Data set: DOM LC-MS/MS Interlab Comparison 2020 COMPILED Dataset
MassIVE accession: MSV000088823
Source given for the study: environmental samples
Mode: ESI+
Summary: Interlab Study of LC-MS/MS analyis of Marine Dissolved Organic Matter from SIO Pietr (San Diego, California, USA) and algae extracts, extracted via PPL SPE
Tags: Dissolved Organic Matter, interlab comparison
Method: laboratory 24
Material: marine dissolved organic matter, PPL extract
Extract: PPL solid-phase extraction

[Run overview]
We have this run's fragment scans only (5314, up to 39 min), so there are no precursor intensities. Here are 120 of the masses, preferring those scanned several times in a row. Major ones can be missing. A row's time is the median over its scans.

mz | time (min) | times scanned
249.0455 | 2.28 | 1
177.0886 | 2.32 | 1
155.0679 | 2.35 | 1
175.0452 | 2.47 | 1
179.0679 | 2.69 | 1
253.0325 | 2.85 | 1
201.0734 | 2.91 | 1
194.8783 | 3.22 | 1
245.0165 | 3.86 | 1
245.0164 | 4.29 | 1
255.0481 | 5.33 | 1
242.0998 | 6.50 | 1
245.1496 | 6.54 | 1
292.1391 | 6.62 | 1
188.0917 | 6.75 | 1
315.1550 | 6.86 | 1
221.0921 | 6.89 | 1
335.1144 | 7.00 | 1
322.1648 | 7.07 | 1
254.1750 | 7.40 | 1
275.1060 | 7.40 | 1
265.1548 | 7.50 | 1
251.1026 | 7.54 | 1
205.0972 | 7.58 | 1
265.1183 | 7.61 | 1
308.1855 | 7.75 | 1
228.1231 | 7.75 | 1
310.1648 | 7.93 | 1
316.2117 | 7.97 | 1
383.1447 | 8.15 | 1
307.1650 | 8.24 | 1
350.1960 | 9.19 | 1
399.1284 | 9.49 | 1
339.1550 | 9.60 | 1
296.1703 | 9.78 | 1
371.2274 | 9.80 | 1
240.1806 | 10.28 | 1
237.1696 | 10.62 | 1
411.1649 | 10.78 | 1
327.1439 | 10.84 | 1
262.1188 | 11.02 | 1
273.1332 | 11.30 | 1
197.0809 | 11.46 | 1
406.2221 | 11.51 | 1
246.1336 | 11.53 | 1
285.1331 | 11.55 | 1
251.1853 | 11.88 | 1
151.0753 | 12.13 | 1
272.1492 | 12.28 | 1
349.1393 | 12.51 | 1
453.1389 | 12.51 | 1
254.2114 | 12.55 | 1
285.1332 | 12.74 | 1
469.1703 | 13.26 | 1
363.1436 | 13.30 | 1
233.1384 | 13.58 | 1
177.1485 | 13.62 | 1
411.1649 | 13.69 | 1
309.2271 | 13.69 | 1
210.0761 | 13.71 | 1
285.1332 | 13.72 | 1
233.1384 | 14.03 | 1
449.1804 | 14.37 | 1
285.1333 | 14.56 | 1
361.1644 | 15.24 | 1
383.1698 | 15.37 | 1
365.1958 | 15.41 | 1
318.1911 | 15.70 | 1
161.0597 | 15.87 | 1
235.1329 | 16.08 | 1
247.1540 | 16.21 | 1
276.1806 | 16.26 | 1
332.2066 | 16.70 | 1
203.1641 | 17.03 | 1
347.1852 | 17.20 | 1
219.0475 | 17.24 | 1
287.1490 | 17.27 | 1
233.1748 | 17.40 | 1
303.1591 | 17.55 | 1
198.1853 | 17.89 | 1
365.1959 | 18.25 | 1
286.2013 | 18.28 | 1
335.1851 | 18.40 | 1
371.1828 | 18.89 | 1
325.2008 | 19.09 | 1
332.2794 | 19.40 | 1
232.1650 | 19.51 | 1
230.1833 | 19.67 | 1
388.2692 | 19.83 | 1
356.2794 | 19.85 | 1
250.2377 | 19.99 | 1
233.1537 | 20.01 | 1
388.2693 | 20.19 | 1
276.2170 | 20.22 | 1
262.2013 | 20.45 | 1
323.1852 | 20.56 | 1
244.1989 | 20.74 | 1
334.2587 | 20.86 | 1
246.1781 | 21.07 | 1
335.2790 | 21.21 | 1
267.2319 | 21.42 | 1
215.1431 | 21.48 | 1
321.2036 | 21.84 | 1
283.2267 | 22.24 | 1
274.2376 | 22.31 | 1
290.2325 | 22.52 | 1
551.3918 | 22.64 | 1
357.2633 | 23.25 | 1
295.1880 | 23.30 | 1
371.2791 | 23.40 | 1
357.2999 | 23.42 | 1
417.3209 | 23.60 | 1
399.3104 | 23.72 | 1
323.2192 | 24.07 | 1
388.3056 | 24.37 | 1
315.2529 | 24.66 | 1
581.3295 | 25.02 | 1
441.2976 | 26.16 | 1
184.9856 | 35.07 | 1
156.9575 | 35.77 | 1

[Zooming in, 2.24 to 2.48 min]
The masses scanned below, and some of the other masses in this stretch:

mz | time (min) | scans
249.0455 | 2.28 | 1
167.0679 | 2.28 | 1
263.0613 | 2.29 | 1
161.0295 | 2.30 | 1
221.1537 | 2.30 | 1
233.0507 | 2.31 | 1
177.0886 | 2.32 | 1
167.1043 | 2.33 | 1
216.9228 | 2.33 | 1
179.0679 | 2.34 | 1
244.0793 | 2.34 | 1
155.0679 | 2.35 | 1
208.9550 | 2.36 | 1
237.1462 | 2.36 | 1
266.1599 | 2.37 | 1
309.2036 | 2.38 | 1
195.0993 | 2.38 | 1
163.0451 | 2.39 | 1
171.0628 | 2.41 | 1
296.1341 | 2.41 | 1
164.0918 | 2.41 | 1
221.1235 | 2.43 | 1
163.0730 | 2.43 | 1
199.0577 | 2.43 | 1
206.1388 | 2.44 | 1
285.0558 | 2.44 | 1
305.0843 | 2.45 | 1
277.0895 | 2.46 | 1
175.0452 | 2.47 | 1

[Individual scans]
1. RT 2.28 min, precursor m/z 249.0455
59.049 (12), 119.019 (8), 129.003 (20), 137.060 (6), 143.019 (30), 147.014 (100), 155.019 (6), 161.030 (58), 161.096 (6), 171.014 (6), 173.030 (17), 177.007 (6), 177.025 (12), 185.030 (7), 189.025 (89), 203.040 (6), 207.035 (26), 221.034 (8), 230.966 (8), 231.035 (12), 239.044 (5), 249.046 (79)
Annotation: Losses from the precursor: H2O to 231.035, C2H2O to 207.035, C2H4O2 to 189.025. Candidate ion formulas, none certain: C9H14ClN2O2S+ 0.21; C8H14N2O3PS+ 0.17. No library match.

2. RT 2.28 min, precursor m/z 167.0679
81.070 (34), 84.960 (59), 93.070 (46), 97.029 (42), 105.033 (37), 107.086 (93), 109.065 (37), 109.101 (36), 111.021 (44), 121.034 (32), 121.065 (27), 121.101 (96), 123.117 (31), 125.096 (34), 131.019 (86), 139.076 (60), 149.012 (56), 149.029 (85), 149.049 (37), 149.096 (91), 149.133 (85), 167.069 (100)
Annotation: Low-mass fragments fit 97.029 C5H5O2+, 81.070 C6H9+. No confident formula. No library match.

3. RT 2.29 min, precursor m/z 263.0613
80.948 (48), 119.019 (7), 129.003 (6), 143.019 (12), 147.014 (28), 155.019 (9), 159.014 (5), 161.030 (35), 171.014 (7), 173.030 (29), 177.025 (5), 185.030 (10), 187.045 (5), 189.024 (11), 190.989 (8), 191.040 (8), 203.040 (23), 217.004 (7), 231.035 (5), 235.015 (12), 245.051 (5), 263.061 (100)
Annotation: Losses from the precursor: H2O to 245.051, C2H4O2 to 203.040. No confident formula. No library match.

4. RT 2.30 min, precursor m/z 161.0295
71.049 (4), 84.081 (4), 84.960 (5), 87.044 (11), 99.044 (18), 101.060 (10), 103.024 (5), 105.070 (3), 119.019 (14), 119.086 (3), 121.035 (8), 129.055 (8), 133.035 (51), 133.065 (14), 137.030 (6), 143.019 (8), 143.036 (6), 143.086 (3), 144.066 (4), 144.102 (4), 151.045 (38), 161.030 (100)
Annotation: Losses from the precursor: H2O to 143.019, CO to 133.035, C2H2O to 119.019. No confident formula. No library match.

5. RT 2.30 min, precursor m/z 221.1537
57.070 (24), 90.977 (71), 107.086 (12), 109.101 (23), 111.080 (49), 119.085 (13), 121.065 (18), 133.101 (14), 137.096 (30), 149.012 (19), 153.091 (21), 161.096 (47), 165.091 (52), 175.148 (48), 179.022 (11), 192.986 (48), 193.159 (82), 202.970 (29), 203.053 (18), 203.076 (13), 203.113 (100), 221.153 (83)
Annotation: Composition C14H21O2+; not identified further. Estimated probability 0.96.
Peak formulas, by exact mass: 57.070 C4H9+; 107.086 C8H11+; 109.101 C8H13+; 111.080 C7H11O+; 119.085 C9H11+; 121.065 C8H9O+; 133.101 C10H13+ loss of C4H8O2; 137.096 C9H13O+ loss of C5H8O; 153.091 C9H13O2+ loss of C5H8; 161.096 C11H13O+ loss of C3H8O; 165.091 C10H13O2+ loss of C4H8; 175.148 C13H19+ loss of CH2O2; 193.159 C13H21O+ loss of CO; 221.153 C14H21O2+ precursor
Chance of each structure for C14H20O2 [M+H]+: 0.18 3,5-Di-tert-butyl-o-benzoquinone, CC(C)(C)C1=CC(=O)C(=O)C(C(C)(C)C)=C1; 0.03 CC(C)=CCCC1=CCC2COC(=O)C2C1; 0.03 4,5-ditert-butylcyclohexa-3,5-diene-1,2-dione, CC(C)(C)C1=CC(=O)C(=O)C=C1C(C)(C)C; 0.76 none of these

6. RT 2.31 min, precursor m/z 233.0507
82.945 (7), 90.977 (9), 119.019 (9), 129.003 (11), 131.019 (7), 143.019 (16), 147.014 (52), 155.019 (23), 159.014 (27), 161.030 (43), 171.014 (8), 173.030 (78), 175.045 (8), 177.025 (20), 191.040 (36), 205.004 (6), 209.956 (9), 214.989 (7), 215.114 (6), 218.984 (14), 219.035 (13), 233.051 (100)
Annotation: Losses from the precursor: C2H2O to 191.040, C2H4O2 to 173.030. Candidate ion formulas, none certain: C8H14N2O2PS+ 0.09. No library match.

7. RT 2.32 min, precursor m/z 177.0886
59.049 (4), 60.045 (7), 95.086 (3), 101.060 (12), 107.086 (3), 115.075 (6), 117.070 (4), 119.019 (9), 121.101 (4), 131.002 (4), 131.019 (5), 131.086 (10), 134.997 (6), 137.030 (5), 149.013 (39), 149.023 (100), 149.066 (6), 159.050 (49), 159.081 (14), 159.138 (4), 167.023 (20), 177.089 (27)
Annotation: Composition C9H14NaO2+; not identified further. This ion alone may not settle the call. Some main peaks are unassigned, so the spectrum may be mixed.

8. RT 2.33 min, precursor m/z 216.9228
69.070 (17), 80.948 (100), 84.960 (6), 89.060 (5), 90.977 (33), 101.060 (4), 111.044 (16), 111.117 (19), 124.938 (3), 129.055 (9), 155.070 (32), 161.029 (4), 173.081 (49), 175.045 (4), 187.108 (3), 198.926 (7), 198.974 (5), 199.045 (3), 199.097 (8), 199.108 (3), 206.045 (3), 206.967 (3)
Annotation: Likely salt cluster ion: C2H2O4ClNa4+. Estimated probability 0.97.

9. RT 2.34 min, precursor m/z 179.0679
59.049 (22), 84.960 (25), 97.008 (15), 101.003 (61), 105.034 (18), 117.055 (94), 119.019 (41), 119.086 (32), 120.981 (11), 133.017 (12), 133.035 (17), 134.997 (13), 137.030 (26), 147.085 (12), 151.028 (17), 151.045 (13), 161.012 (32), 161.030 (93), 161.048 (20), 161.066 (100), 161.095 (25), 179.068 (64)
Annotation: Low-mass fragments fit 117.055 C5H9O3+, 59.049 C3H7O+. No confident formula. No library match.

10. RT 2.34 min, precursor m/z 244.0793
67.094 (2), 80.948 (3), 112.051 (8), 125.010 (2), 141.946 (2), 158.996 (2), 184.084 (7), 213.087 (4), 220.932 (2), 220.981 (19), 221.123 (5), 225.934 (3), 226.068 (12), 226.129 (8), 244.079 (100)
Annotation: Best ion formula, uncertain: C8H15NNaO6+. This ion alone may not settle the call.

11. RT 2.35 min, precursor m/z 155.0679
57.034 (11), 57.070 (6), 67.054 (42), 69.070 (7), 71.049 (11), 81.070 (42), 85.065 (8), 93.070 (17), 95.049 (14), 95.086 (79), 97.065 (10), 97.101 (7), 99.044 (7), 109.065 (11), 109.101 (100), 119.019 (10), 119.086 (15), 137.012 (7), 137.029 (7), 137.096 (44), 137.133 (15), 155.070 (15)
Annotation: Best ion formula, uncertain: C6H12NaO3+. Some main peaks are unassigned, so the spectrum may be mixed.

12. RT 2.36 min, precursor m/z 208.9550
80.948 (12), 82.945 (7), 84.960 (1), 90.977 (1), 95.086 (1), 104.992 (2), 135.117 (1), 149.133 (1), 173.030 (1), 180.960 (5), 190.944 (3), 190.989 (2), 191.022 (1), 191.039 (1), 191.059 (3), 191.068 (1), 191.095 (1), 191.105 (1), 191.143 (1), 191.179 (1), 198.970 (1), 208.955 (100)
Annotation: Losses from the precursor: H2O to 190.944, CO to 180.960. No confident formula. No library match.

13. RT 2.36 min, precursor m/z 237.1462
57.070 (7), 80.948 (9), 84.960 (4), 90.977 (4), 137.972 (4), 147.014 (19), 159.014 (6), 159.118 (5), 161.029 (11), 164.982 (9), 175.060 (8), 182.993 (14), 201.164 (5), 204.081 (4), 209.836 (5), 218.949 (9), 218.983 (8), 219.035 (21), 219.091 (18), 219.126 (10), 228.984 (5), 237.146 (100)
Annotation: Best ion formula, uncertain: C12H22NaO3+. This ion alone may not settle the call.

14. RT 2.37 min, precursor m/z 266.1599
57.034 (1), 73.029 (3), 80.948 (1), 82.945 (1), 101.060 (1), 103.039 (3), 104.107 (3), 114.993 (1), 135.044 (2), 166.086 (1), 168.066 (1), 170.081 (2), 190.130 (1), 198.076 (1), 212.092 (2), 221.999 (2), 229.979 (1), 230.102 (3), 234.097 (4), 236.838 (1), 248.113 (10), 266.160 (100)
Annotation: Losses from the precursor: C6H10O5 to 104.107. Low-mass fragments fit 104.107 C5H14NO+, 103.039 C4H7O3+, 101.060 C5H9O2+, 73.029 C3H5O2+, 57.034 C3H5O+. Commonly read as 104.107 (choline), though other structures fit. No confident formula. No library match.

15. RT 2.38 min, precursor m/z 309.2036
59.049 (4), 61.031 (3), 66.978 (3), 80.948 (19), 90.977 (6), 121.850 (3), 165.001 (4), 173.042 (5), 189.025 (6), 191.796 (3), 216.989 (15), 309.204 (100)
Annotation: Composition C16H30NaO4+; not identified further. This ion alone may not settle the call.

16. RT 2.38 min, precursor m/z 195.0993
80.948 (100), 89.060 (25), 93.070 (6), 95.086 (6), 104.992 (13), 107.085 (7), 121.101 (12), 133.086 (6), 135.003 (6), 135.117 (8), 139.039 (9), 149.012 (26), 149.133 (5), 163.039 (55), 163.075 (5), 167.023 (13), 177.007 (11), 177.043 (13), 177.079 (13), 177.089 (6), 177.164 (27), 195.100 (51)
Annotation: Low-mass fragments fit 133.086 C6H13O3+, 95.086 C7H11+, 89.060 C4H9O2+. Commonly read as 89.060 (polyethylene glycol unit), though other structures fit. No confident formula. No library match.

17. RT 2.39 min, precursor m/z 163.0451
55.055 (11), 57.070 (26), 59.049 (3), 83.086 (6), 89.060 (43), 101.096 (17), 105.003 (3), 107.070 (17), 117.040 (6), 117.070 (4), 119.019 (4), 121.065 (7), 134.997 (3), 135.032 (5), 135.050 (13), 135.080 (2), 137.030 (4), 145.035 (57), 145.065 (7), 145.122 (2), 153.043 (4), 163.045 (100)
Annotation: Losses from the precursor: H2O to 145.035, CO to 135.050, CH2O2 to 117.040. Low-mass fragments fit 117.070 C9H9+. No confident formula. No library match.

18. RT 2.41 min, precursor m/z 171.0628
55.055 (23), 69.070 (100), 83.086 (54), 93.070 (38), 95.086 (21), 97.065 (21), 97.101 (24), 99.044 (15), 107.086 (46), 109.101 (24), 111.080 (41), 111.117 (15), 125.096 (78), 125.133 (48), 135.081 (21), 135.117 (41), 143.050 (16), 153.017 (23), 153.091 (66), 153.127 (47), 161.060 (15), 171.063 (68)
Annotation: Ion C6H12NaO4+, likely [M+Na]+ of C6H12O4; structure open.

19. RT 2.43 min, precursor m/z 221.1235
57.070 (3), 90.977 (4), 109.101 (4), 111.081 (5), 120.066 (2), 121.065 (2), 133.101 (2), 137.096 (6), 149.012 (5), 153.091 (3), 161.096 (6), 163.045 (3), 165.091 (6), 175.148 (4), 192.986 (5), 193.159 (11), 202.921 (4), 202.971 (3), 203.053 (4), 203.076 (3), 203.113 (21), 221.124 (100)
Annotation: Losses from the precursor: H2O to 203.113. Low-mass fragments fit 120.066 C4H10NO3+. No confident formula. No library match.

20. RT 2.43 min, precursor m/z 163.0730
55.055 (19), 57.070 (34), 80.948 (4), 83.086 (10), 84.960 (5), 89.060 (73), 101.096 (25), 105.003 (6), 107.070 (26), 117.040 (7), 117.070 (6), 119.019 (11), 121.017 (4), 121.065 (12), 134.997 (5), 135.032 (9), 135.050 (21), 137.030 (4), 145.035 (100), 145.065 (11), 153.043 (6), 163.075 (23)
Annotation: Best ion formula, uncertain: C10H11O2+.

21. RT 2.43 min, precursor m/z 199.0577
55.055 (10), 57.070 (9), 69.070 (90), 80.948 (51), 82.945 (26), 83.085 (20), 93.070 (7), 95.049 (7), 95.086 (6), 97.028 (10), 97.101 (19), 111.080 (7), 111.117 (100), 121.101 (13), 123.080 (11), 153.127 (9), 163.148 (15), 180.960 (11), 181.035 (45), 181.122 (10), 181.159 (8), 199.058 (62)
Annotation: Best ion formula, uncertain: C7H12NaO5+.

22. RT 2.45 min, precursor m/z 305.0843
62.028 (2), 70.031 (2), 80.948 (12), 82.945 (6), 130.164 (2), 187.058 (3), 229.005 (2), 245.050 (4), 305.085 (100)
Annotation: Composition C10H18NaO9+; not identified further. This scan alone may not settle the call.

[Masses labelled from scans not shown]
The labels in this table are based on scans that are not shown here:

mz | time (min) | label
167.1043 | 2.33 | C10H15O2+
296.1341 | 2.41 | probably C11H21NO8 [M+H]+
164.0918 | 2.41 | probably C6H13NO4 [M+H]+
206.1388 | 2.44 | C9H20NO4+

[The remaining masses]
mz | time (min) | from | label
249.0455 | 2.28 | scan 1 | unknown
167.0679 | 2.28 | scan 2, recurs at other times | unknown (perhaps background, or a peak's tail)
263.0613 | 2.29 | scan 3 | unknown
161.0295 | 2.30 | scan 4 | unknown
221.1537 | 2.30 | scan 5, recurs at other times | C14H21O2+ (perhaps background, or a peak's tail)
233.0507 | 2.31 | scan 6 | unknown
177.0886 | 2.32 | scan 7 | probably C9H14NaO2+ (the spectrum may be mixed)
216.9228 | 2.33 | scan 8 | probably a salt cluster ion
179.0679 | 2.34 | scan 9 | unknown
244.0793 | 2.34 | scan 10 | tentatively C8H15NNaO6+
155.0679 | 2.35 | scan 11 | tentatively C6H12NaO3+ (the spectrum may be mixed)
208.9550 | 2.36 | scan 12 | unknown
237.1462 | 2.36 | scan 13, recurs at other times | tentatively C12H22NaO3+ (perhaps background, or a peak's tail)
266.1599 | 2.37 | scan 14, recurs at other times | unknown (perhaps background, or a peak's tail)
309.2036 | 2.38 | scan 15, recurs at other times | probably C16H30NaO4+ (perhaps background, or a peak's tail)
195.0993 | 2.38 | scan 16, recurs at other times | unknown (perhaps background, or a peak's tail)
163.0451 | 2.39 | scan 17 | unknown
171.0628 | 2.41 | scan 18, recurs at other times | probably C6H12O4 [M+Na]+ (perhaps background, or a peak's tail)
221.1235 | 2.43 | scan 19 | unknown
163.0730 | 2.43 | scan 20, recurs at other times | tentatively C10H11O2+ (perhaps background, or a peak's tail)
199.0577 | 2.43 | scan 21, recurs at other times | tentatively C7H12NaO5+ (perhaps background, or a peak's tail)
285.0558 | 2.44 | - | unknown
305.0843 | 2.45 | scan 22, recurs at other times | probably C10H18NaO9+ (perhaps background, or a peak's tail)
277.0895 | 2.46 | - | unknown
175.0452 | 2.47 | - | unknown